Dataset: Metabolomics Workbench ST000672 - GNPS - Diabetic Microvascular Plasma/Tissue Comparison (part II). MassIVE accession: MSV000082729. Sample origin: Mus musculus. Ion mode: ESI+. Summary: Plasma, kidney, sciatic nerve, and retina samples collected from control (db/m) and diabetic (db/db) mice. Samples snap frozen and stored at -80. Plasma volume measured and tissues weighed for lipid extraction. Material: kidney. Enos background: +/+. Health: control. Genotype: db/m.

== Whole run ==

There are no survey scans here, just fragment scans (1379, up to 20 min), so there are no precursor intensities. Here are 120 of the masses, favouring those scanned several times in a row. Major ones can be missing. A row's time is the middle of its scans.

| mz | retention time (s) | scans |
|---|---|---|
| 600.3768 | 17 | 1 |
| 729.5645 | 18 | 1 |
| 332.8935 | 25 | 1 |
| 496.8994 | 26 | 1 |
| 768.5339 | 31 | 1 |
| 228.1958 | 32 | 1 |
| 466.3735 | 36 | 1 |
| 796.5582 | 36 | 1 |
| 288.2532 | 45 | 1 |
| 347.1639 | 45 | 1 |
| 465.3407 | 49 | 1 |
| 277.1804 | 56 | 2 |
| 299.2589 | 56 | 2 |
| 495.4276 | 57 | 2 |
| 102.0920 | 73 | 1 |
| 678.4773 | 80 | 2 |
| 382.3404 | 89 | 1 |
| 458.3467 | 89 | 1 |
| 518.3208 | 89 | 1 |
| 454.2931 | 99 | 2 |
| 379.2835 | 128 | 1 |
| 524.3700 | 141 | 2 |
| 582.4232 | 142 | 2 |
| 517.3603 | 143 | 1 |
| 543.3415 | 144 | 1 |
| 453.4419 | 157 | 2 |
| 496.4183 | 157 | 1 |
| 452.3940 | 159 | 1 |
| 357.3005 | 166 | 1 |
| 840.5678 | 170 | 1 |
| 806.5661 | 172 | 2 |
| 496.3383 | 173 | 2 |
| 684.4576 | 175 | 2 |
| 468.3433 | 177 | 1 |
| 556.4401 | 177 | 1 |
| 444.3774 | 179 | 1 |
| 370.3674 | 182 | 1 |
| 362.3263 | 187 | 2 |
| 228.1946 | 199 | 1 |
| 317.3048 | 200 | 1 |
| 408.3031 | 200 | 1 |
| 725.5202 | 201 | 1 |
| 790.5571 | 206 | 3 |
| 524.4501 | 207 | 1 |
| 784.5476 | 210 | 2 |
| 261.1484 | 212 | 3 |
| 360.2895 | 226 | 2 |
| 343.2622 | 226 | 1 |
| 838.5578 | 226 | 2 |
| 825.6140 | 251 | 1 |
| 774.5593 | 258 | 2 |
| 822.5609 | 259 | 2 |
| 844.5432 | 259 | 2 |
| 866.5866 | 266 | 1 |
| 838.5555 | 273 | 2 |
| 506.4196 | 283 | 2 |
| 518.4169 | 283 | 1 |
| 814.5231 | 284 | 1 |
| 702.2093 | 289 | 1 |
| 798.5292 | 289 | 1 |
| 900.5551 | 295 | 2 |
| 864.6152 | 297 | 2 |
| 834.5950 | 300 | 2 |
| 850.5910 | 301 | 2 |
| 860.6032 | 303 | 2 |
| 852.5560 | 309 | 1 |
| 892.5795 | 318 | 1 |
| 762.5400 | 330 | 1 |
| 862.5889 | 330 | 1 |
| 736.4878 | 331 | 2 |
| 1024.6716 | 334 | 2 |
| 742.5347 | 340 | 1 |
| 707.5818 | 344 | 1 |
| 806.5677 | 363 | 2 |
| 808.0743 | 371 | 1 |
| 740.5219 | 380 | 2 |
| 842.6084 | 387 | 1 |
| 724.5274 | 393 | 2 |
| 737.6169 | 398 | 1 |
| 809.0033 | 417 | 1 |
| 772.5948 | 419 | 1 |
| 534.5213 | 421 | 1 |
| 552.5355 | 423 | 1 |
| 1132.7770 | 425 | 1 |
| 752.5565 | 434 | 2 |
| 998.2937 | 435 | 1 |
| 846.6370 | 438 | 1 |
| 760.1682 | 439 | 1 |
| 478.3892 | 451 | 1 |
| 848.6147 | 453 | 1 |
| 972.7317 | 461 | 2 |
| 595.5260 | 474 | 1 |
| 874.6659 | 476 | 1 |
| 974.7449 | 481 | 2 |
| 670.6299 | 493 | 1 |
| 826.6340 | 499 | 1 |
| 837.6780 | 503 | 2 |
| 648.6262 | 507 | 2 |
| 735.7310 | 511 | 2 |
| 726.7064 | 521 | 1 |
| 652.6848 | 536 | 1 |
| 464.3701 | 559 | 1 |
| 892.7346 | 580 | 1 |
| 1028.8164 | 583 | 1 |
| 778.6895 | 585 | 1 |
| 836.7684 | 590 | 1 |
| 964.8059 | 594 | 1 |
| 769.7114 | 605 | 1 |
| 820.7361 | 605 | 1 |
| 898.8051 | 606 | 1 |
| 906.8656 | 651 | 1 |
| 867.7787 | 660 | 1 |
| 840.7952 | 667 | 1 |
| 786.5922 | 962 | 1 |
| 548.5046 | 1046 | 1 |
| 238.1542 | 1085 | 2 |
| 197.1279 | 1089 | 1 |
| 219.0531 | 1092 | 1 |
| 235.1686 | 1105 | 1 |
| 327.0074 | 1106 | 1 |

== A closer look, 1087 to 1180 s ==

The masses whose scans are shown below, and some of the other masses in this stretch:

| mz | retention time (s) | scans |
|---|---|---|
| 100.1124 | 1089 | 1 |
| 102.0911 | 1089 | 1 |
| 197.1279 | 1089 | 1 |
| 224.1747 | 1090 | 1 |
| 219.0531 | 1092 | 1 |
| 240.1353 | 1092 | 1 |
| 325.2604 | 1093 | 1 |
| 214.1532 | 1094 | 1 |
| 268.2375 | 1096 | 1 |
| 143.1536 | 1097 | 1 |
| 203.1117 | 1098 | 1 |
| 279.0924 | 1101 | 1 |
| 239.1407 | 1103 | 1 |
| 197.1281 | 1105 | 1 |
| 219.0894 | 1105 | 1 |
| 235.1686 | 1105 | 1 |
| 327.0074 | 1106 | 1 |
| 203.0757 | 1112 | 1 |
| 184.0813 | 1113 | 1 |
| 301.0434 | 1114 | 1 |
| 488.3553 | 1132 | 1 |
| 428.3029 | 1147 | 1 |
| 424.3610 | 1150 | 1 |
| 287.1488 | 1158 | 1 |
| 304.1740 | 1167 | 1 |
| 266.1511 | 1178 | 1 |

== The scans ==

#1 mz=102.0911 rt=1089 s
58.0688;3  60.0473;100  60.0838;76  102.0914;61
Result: Best ion formula, uncertain: C5H12NO+.

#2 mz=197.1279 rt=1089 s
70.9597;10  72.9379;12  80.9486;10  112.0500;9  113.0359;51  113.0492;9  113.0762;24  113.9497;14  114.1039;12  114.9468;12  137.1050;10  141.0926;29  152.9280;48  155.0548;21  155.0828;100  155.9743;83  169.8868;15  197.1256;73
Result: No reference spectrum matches. No formula scored well. Mass differences fit C3H6 to 155.0828.

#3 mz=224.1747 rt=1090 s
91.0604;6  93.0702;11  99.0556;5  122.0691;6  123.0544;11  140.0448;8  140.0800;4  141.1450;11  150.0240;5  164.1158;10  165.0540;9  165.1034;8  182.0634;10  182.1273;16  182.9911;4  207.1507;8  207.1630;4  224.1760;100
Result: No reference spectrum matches. No formula scored well. Mass differences fit C3H6 to 182.1273. Low-mass fragments fit 99.0556 C4H7N2O+, 93.0702 C7H9+.

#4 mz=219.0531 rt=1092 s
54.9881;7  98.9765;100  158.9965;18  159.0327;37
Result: Likely metal adduct ion. Estimated probability 0.60.

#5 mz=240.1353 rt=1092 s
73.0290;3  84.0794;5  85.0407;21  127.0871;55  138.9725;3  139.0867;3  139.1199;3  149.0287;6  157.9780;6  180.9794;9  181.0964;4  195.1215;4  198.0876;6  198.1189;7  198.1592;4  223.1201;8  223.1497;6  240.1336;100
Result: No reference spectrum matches. No formula scored well. Low-mass fragments fit 85.0407 C3H5N2O+, 73.0290 C3H5O2+.

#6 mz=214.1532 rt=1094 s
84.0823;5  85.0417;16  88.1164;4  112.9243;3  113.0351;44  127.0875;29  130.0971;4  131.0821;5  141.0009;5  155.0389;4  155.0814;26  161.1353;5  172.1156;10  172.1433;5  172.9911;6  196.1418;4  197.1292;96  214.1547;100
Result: Best ion formula, uncertain: C10H20N3O2+. Estimated probability 0.74.
Annotated peaks: 113.0351 = C4H5N2O2+; 127.0875 = C6H11N2O+ (C4H9NO lost); 131.0821 = C5H11N2O2+ (C5H9N lost); 155.0814 = C7H11N2O2+ (C3H9N lost); 172.1433 = C8H18N3O+ (C2H2O lost); 197.1292 = C10H17N2O2+ (NH3 lost); 214.1547 = precursor

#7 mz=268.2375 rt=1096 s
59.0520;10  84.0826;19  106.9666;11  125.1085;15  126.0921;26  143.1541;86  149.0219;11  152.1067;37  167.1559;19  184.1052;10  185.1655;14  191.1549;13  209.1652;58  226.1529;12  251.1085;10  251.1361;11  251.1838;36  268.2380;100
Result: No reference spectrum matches. Formula candidates: C15H30N3O+, score 0.20. Mass differences fit C3H9N to 209.1652. Low-mass fragments fit 143.1541 C8H19N2+, 126.0921 C7H12NO+, 125.1085 C7H13N2+.

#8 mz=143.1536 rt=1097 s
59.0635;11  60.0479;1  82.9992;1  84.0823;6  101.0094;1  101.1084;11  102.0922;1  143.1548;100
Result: Likely formula C8H18N2 ([M+H]+, ion C8H19N2+).

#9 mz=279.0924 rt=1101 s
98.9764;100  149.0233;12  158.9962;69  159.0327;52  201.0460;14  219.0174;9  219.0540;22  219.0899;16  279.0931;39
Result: Composition C18H16OP+; not identified further. Some main peaks are unassigned, so the spectrum may be mixed.

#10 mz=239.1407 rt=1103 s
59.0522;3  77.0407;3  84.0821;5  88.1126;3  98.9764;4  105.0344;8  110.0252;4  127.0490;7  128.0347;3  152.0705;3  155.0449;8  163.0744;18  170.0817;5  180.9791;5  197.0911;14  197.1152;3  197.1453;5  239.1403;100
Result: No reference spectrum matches. No formula scored well. Low-mass fragments fit 155.0449 C6H7N2O3+, 128.0347 C5H6NO3+, 88.1126 C5H14N+, 84.0821 C5H10N+. Often a marker: 84.0821 (lysine or pipecolate immonium); isomers are possible.

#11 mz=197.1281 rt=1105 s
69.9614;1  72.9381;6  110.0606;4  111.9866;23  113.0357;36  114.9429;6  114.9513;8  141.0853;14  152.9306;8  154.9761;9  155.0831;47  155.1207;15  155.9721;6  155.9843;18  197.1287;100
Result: Likely formula C10H16N2O2 ([M+H]+, ion C10H17N2O2+).

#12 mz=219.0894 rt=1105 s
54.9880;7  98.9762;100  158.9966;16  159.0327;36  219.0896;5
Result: Likely metal adduct ion. Estimated probability 0.71.

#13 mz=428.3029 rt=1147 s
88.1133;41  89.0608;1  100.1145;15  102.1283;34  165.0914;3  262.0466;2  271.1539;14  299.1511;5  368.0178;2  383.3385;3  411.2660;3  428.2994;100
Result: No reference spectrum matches. No formula scored well. Low-mass fragments fit 102.1283 C6H16N+, 88.1133 C5H14N+.

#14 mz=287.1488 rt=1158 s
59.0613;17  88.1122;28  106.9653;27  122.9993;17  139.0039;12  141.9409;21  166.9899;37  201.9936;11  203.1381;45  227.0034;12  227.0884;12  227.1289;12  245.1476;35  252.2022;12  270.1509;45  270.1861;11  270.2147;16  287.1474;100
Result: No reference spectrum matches. No formula scored well. Mass differences fit C2H4O2 to 227.1289. Low-mass fragments fit 88.1122 C5H14N+, 59.0613 C2H7N2+.

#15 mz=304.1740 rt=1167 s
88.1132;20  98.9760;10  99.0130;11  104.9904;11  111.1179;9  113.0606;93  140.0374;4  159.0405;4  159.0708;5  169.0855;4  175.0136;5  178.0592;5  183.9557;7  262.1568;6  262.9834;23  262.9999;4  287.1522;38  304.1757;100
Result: Composition C14H26NO6+; not identified further. Estimated probability 0.91.
Annotated peaks: 111.1179 = C8H15+; 113.0606 = C6H9O2+; 169.0855 = C9H13O3+; 304.1757 = precursor

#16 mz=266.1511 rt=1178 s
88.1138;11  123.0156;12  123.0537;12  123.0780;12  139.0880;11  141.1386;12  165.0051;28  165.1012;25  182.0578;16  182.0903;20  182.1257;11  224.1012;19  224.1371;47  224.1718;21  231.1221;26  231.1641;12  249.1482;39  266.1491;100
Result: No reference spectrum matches. No formula scored well. Low-mass fragments fit 141.1386 C8H17N2+, 139.0880 C7H11N2O+.

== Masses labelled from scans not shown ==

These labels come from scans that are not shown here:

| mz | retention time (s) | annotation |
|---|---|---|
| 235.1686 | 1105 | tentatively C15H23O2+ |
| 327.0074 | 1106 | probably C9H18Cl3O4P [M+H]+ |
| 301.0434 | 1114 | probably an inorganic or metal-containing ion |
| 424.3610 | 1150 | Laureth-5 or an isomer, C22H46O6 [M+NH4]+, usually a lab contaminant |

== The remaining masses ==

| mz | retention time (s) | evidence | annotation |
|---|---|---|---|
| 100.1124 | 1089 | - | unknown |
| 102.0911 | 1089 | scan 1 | tentatively C5H12NO+ |
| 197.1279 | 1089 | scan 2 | unknown |
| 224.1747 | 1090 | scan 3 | unknown |
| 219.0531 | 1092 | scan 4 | probably a metal adduct ion |
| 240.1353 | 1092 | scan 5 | unknown |
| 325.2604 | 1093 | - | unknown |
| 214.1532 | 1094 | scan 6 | tentatively C10H20N3O2+ |
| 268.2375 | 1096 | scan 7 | unknown |
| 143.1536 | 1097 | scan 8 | probably C8H18N2 [M+H]+ |
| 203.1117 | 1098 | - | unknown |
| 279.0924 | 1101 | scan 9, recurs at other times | probably C18H16OP+ (the spectrum may be mixed) (perhaps background, or a peak's tail) |
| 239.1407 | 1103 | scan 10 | unknown |
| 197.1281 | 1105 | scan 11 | probably C10H16N2O2 [M+H]+ |
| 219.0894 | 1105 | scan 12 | probably a metal adduct ion |
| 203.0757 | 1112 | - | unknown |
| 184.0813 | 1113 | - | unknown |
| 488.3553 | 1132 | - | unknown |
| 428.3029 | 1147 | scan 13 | unknown |
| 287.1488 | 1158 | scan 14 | unknown |
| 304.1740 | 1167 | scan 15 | C14H26NO6+ |
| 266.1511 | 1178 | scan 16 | unknown |